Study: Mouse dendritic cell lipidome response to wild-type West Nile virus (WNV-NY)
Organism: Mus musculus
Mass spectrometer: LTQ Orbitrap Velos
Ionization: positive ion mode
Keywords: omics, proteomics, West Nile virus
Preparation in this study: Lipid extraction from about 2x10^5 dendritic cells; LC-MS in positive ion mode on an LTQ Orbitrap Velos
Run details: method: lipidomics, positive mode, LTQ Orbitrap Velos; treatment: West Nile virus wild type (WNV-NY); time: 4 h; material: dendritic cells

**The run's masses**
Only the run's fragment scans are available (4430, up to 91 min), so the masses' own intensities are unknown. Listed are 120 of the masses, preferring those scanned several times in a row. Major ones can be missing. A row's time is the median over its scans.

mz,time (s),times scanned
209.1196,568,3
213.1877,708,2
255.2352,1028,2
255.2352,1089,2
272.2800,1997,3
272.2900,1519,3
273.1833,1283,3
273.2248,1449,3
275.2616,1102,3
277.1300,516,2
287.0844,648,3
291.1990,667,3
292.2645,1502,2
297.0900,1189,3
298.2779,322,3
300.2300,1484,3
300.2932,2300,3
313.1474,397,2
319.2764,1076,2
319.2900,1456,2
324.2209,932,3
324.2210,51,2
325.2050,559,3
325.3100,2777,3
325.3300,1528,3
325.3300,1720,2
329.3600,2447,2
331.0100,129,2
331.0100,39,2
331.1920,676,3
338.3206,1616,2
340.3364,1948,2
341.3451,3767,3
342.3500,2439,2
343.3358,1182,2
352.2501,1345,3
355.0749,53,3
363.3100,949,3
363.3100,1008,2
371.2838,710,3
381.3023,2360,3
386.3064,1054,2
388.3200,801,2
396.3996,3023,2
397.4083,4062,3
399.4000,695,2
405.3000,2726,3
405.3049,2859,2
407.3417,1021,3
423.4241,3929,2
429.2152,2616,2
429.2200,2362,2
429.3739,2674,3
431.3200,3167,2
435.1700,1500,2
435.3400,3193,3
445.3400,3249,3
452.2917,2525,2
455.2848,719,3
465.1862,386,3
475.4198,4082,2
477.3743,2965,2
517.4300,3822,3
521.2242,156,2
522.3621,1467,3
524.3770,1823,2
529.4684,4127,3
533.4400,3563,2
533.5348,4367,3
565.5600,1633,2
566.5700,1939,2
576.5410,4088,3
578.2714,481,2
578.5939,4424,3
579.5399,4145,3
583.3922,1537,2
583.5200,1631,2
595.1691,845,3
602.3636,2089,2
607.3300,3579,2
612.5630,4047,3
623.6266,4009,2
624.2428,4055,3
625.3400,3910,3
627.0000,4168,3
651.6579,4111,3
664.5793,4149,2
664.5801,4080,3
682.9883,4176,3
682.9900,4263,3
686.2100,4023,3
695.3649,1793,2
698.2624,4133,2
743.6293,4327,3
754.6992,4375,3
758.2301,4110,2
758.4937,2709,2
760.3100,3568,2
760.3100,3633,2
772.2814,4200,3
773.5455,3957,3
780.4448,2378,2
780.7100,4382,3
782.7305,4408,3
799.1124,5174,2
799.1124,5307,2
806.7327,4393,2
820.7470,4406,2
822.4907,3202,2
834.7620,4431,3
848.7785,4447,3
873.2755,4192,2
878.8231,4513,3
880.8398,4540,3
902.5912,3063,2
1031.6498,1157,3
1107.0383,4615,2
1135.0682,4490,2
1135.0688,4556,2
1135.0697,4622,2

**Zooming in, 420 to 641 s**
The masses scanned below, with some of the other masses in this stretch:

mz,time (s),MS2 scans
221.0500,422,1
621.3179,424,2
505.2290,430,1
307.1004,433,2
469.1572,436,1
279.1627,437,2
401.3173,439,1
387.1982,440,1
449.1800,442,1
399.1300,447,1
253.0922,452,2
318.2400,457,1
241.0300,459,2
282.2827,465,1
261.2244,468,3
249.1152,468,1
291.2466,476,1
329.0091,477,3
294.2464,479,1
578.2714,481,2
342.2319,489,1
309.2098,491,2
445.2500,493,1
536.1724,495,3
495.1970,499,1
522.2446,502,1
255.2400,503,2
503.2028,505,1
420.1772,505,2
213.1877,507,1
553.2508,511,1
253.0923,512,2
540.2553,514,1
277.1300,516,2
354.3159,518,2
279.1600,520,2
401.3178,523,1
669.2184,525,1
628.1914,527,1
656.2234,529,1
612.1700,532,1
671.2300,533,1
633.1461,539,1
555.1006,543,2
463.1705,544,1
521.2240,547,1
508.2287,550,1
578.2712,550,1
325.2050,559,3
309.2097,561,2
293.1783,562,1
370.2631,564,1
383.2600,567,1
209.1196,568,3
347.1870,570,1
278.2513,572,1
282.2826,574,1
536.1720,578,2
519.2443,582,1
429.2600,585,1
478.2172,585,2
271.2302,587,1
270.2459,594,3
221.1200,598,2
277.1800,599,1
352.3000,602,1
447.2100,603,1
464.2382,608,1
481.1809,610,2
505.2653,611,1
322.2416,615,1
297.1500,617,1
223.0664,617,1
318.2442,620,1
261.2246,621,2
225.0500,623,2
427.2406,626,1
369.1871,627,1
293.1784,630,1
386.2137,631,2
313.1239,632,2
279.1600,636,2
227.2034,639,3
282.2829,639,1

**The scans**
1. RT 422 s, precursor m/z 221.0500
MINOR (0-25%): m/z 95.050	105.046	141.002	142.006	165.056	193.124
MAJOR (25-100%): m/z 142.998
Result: Fragments with one fitting formula: 105.046 C6H5N2+, 95.050 C6H7O+. Formula: undetermined. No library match.

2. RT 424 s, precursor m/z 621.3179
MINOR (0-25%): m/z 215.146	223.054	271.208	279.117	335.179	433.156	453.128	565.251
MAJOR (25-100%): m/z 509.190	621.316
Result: C33H51O7P2+; most likely C33H50O7P2 as [M+H]+. No structure assigned. Class: Benzene and substituted derivatives.
Assigned peaks:
  m/z 215.146 C15H19O+
  m/z 223.054 C11H12O3P+
  m/z 271.208 C19H27O+
  m/z 279.117 C15H20O3P+
  m/z 433.156 C19H31O7P2+
  m/z 453.128 C21H27O7P2+
  m/z 509.190 C25H35O7P2+
  m/z 565.251 C29H43O7P2+ (loss of C4H8)
  m/z 621.316 precursor

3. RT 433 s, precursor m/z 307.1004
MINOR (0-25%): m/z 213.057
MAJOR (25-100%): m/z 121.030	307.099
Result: C19H15O4+; most likely C19H14O4 as [M+H]+. No structure assigned.
Structure candidates for C19H14O4 [M+H]+, most likely first:
  O=C(c1ccc(O)cc1)c1ccc(O)cc1-c1ccc(O)cc1 0.12
  something else 0.88
Assigned peaks:
  m/z 121.030 C7H5O2+
  m/z 213.057 C13H9O3+ (loss of C6H6O)
  m/z 307.099 precursor

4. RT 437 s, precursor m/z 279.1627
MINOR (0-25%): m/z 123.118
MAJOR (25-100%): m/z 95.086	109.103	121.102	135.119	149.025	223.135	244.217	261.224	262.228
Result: C16H23O4+; most likely C16H22O4 as [M+H]+. No structure assigned. Class: Benzene and substituted derivatives.
Assigned peaks:
  m/z 95.086 C7H11+
  m/z 109.103 C8H13+
  m/z 121.102 C9H13+
  m/z 123.118 C9H15+
  m/z 135.119 C10H15+
  m/z 149.025 C8H5O3+
  m/z 223.135 C13H19O3+ (loss of C3H4O)

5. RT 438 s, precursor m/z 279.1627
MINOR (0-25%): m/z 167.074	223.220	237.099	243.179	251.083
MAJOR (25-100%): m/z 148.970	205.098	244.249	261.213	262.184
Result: Ion formula C16H23O4+; adduct and structure open. A better scan would help confirm this. Much of the strong signal is not assigned to this ion.

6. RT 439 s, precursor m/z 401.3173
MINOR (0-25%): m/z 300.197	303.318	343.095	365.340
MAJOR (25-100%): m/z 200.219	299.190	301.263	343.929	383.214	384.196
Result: Precursor loses HCl to 365.340. Formula: undetermined. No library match.

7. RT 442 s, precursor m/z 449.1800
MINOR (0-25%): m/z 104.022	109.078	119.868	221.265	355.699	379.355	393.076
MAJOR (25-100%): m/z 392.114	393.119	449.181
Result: Precursor loses C4H8 to 393.119. Fragments with one fitting formula: 109.078 C6H9N2+. Formula: undetermined. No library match.

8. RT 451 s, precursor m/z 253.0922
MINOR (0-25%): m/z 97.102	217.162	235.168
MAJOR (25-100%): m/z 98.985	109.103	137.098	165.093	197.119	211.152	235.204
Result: Fragments with one fitting formula: 137.098 C9H13O+, 109.103 C8H13+. Formula: undetermined. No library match.

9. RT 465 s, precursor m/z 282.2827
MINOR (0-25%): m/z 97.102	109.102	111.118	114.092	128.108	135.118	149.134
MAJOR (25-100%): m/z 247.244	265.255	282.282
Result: A weak lead: FA 18:1 amide, C18H35NO, [M+H]+.
Assigned peaks:
  m/z 97.102 C7H13+
  m/z 109.102 C8H13+
  m/z 111.118 C8H15+
  m/z 114.092 C6H12NO+
  m/z 128.108 C7H14NO+
  m/z 135.118 C10H15+
  m/z 149.134 C11H17+
  m/z 247.244 C18H31+ (loss of H2O + NH3)
  m/z 265.255 C18H33O+ (loss of NH3)
  m/z 282.282 precursor

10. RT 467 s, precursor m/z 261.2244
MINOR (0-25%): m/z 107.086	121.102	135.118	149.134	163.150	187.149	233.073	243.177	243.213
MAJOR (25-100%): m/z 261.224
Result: Ion formula C18H29O+; adduct and structure open.
Assigned peaks:
  m/z 107.086 C8H11+
  m/z 121.102 C9H13+
  m/z 135.118 C10H15+
  m/z 149.134 C11H17+
  m/z 163.150 C12H19+ (loss of C6H10O)
  m/z 187.149 C14H19+ (loss of C4H10O)
  m/z 243.213 C18H27+ (loss of H2O)
  m/z 261.224 precursor

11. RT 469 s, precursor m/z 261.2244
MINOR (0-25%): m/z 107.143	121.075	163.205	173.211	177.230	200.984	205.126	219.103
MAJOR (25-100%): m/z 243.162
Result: Ion formula C18H29O+; adduct and structure open. A better scan would help confirm this. Much of the strong signal is not assigned to this ion.

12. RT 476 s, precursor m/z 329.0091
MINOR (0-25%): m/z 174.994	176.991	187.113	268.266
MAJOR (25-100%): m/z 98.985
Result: Formula candidates: C9H12N2NaO6P2+ 0.13. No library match.

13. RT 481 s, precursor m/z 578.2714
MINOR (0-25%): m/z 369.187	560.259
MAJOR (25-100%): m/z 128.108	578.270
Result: Precursor loses H2O to 560.259. Formula candidates: C33H41NO6P+ 0.61; C35H36N3O5+ 0.09. Under C33H41NO6P+: fragment formulas: 560.259 C33H39NO5P+, 369.187 C19H30O5P+, 128.108 C7H14NO+. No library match.

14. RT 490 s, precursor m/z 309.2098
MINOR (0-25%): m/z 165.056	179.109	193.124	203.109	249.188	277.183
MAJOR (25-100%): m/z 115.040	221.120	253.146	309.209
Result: C18H29O4+; most likely C18H28O4 as [M+H]+. No structure assigned.
Assigned peaks:
  m/z 115.040 C5H7O3+
  m/z 165.056 C9H9O3+
  m/z 179.109 C11H15O2+
  m/z 193.124 C12H17O2+
  m/z 221.120 C13H17O3+ (loss of C5H12O)
  m/z 249.188 C16H25O2+ (loss of C2H4O2)
  m/z 253.146 C14H21O4+ (loss of C4H8)
  m/z 277.183 C17H25O3+ (loss of CH4O)
  m/z 309.209 precursor

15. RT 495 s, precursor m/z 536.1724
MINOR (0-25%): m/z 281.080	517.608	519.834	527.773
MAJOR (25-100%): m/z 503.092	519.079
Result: Likely siloxane background ion. A better scan would help confirm this.

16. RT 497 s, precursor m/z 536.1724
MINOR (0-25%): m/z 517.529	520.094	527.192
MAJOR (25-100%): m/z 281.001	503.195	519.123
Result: Likely siloxane background ion. A better scan would help confirm this.

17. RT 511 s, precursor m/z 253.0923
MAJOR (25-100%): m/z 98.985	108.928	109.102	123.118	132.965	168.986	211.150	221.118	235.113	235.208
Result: Formula: undetermined. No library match.

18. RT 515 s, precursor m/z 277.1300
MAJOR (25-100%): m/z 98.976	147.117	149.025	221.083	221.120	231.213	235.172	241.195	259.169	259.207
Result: Best ion formula, uncertain: C12H21O7+.

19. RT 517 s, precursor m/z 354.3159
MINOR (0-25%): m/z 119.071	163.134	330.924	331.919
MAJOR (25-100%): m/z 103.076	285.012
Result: Fragments with one fitting formula: 119.071 C5H11O3+, 103.076 C5H11O2+. Formula: undetermined. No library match.

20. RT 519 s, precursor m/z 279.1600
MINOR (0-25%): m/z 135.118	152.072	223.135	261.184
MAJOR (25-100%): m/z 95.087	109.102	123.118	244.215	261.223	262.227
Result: C16H23O4+; most likely C16H22O4 as [M+H]+. No structure assigned.

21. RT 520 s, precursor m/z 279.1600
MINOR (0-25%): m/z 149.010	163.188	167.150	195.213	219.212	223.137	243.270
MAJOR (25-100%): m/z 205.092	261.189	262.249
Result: Ion formula C16H23O4+; adduct and structure open. A better scan would help confirm this. Much of the strong signal is not assigned to this ion.

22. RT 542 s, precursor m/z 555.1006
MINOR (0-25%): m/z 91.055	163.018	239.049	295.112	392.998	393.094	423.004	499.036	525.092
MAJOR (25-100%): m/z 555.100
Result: Precursor loses CH2O to 525.092. Fragments with one fitting formula: 91.055 C7H7+. Formula: undetermined. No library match.

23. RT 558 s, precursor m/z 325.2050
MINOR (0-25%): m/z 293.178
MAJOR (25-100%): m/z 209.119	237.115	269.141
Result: C18H29O5+; most likely C18H28O5 as [M+H]+. No structure assigned.
Assigned peaks:
  m/z 209.119 C12H17O3+
  m/z 237.115 C13H17O4+ (loss of C5H12O)
  m/z 269.141 C14H21O5+ (loss of C4H8)
  m/z 293.178 C17H25O4+ (loss of CH4O)

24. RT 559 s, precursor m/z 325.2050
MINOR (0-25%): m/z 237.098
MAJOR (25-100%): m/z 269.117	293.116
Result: Best ion formula, uncertain: C18H29O5+. A better scan would help confirm this. Much of the strong signal is not assigned to this ion.

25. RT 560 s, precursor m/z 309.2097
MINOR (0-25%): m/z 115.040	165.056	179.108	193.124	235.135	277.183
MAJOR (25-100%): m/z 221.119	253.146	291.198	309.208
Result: Ion formula C18H29O4+; adduct and structure open.
Assigned peaks:
  m/z 115.040 C5H7O3+
  m/z 165.056 C9H9O3+
  m/z 179.108 C11H15O2+
  m/z 193.124 C12H17O2+
  m/z 221.119 C13H17O3+ (loss of C5H12O)
  m/z 235.135 C14H19O3+ (loss of C4H10O)
  m/z 253.146 C14H21O4+ (loss of C4H8)
  m/z 277.183 C17H25O3+ (loss of CH4O)
  m/z 291.198 C18H27O3+ (loss of H2O)
  m/z 309.208 precursor

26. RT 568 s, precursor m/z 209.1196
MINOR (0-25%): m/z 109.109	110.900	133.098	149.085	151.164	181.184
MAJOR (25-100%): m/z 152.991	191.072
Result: Ion formula C12H17O3+; adduct and structure open. A better scan would help confirm this. Much of the strong signal is not assigned to this ion.

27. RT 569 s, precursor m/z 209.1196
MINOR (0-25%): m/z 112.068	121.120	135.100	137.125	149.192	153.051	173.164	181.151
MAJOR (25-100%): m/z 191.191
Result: Ion formula C12H17O3+; adduct and structure open. A better scan would help confirm this. Much of the strong signal is not assigned to this ion.

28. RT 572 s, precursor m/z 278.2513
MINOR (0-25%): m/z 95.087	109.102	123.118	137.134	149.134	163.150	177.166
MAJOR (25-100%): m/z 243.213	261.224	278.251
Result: Ion formula C18H32NO+; adduct and structure open.
Assigned peaks:
  m/z 95.087 C7H11+
  m/z 109.102 C8H13+
  m/z 123.118 C9H15+
  m/z 137.134 C10H17+
  m/z 149.134 C11H17+
  m/z 163.150 C12H19+
  m/z 177.166 C13H21+
  m/z 243.213 C18H27+ (loss of H2O + NH3)
  m/z 261.224 C18H29O+ (loss of NH3)
  m/z 278.251 precursor

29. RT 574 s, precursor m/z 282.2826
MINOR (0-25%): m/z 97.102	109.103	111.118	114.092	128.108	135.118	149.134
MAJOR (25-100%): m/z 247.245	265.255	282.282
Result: A weak lead: FA 18:1 amide, C18H35NO, [M+H]+.
Assigned peaks:
  m/z 97.102 C7H13+
  m/z 109.103 C8H13+
  m/z 111.118 C8H15+
  m/z 114.092 C6H12NO+
  m/z 128.108 C7H14NO+
  m/z 135.118 C10H15+
  m/z 149.134 C11H17+
  m/z 247.245 C18H31+ (loss of H2O + NH3)
  m/z 265.255 C18H33O+ (loss of NH3)
  m/z 282.282 precursor

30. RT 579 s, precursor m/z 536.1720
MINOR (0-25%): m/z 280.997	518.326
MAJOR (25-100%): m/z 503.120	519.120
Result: Likely siloxane background ion. A better scan would help confirm this.

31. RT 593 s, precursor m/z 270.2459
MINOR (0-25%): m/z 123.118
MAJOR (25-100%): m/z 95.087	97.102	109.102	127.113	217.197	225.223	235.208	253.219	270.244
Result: Ion formula C16H32NO2+; adduct and structure open.
Assigned peaks:
  m/z 95.087 C7H11+
  m/z 97.102 C7H13+
  m/z 109.102 C8H13+
  m/z 123.118 C9H15+
  m/z 127.113 C8H15O+
  m/z 217.197 C16H25+ (loss of 2 H2O + NH3)
  m/z 225.223 C15H29O+ (loss of CH3NO)
  m/z 235.208 C16H27O+ (loss of H2O + NH3)
  m/z 253.219 C16H29O2+ (loss of NH3)
  m/z 270.244 precursor

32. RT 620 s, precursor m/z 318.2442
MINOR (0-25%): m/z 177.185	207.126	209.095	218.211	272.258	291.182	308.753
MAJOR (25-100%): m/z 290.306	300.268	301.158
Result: Best ion formula, uncertain: C18H33NNaO2+. Another ion of the same compound would help confirm this. Much of the strong signal is not assigned to this ion.

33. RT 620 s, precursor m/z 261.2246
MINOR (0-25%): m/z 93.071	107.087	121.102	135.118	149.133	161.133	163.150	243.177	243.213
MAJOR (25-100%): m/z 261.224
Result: Ion formula C18H29O+; adduct and structure open.
Assigned peaks:
  m/z 93.071 C7H9+
  m/z 107.087 C8H11+
  m/z 121.102 C9H13+
  m/z 135.118 C10H15+
  m/z 149.133 C11H17+
  m/z 161.133 C12H17+
  m/z 163.150 C12H19+ (loss of C6H10O)
  m/z 243.213 C18H27+ (loss of H2O)
  m/z 261.224 precursor

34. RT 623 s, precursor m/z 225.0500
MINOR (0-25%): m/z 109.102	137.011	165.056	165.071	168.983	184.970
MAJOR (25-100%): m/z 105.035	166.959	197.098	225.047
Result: Formula: undetermined. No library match.

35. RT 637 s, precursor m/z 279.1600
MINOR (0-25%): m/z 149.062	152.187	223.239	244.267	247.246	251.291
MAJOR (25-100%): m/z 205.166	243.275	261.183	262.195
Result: Ion formula C16H23O4+; adduct and structure open. A better scan would help confirm this. Much of the strong signal is not assigned to this ion.

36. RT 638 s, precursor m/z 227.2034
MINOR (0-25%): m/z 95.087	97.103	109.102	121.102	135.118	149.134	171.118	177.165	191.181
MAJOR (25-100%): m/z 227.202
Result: Ion formula C14H27O2+; adduct and structure open.
Assigned peaks:
  m/z 95.087 C7H11+
  m/z 97.103 C7H13+
  m/z 109.102 C8H13+
  m/z 121.102 C9H13+
  m/z 149.134 C11H17+
  m/z 177.165 C13H21+
  m/z 191.181 C14H23+ (loss of 2 H2O)
  m/z 227.202 precursor

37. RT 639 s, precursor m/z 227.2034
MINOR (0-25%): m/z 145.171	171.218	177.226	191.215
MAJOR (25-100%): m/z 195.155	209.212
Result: Ion formula C14H27O2+; adduct and structure open. A better scan would help confirm this. Much of the strong signal is not assigned to this ion.

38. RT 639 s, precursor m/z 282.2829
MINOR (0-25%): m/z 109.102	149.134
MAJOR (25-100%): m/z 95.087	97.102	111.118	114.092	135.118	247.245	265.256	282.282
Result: A weak lead: FA 18:1 amide, C18H35NO, [M+H]+.
Assigned peaks:
  m/z 95.087 C7H11+
  m/z 97.102 C7H13+
  m/z 109.102 C8H13+
  m/z 111.118 C8H15+
  m/z 114.092 C6H12NO+
  m/z 135.118 C10H15+
  m/z 149.134 C11H17+
  m/z 247.245 C18H31+ (loss of H2O + NH3)
  m/z 265.256 C18H33O+ (loss of NH3)
  m/z 282.282 precursor

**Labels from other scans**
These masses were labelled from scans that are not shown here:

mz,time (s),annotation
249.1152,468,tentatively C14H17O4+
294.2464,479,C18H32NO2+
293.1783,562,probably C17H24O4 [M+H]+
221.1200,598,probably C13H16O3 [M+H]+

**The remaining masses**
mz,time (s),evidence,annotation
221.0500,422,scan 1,unlabelled
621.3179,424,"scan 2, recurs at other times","probably C33H50O7P2 [M+H]+ (perhaps background, or a peak's tail)"
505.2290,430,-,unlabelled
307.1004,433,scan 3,probably C19H14O4 [M+H]+
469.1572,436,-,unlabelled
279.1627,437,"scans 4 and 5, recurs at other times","probably C16H22O4 [M+H]+ (perhaps background, or a peak's tail)"
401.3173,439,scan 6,unlabelled
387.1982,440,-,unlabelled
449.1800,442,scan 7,unlabelled
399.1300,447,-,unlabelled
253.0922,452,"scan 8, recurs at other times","unlabelled (perhaps background, or a peak's tail)"
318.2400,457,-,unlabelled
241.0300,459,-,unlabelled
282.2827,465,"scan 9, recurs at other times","tentatively FA 18:1 amide, C18H35NO [M+H]+, usually a lab contaminant (perhaps background, or a peak's tail)"
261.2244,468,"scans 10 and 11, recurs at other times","C18H29O+ (perhaps background, or a peak's tail)"
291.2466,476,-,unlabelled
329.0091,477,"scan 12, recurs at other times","unlabelled (perhaps background, or a peak's tail)"
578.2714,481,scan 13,unlabelled
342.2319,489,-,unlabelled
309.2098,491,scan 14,probably C18H28O4 [M+H]+
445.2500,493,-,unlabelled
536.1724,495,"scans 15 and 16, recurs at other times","probably a siloxane background ion (perhaps background, or a peak's tail)"
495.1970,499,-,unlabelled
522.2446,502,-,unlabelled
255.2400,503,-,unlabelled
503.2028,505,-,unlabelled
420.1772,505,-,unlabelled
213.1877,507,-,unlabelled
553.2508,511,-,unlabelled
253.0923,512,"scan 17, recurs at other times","unlabelled (perhaps background, or a peak's tail)"
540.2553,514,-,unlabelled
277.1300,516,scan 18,tentatively C12H21O7+
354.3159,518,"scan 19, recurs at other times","unlabelled (perhaps background, or a peak's tail)"
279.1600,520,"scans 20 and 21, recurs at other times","probably C16H22O4 [M+H]+ (perhaps background, or a peak's tail)"
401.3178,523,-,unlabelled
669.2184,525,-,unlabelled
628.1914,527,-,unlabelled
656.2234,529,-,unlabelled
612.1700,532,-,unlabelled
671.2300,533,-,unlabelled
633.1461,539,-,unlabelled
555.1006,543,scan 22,unlabelled
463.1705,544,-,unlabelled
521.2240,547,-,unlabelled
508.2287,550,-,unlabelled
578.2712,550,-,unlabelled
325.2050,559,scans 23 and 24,probably C18H28O5 [M+H]+
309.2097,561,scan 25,C18H29O4+
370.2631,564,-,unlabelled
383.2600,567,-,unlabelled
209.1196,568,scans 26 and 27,probably C12H17O3+ (the spectrum may be mixed)
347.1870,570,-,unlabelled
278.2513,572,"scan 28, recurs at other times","C18H32NO+ (perhaps background, or a peak's tail)"
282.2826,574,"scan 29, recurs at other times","tentatively FA 18:1 amide, C18H35NO [M+H]+, usually a lab contaminant (perhaps background, or a peak's tail)"
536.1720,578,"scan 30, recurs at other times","probably a siloxane background ion (perhaps background, or a peak's tail)"
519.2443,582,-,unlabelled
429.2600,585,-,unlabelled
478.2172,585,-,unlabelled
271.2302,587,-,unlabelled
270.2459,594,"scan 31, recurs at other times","C16H32NO2+ (perhaps background, or a peak's tail)"
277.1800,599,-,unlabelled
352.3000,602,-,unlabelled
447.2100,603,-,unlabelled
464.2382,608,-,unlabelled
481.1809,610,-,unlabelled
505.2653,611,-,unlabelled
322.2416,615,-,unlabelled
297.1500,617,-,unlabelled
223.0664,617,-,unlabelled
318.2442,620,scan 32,tentatively C18H33NNaO2+ (the spectrum may be mixed)
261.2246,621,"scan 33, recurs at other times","C18H29O+ (perhaps background, or a peak's tail)"
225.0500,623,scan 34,unlabelled
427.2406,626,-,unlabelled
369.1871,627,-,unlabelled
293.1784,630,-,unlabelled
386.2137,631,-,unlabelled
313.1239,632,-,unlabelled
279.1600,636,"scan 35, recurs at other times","probably C16H23O4+ (the spectrum may be mixed) (perhaps background, or a peak's tail)"
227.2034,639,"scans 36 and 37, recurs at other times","C14H27O2+ (perhaps background, or a peak's tail)"
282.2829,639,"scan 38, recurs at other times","tentatively FA 18:1 amide, C18H35NO [M+H]+, usually a lab contaminant (perhaps background, or a peak's tail)"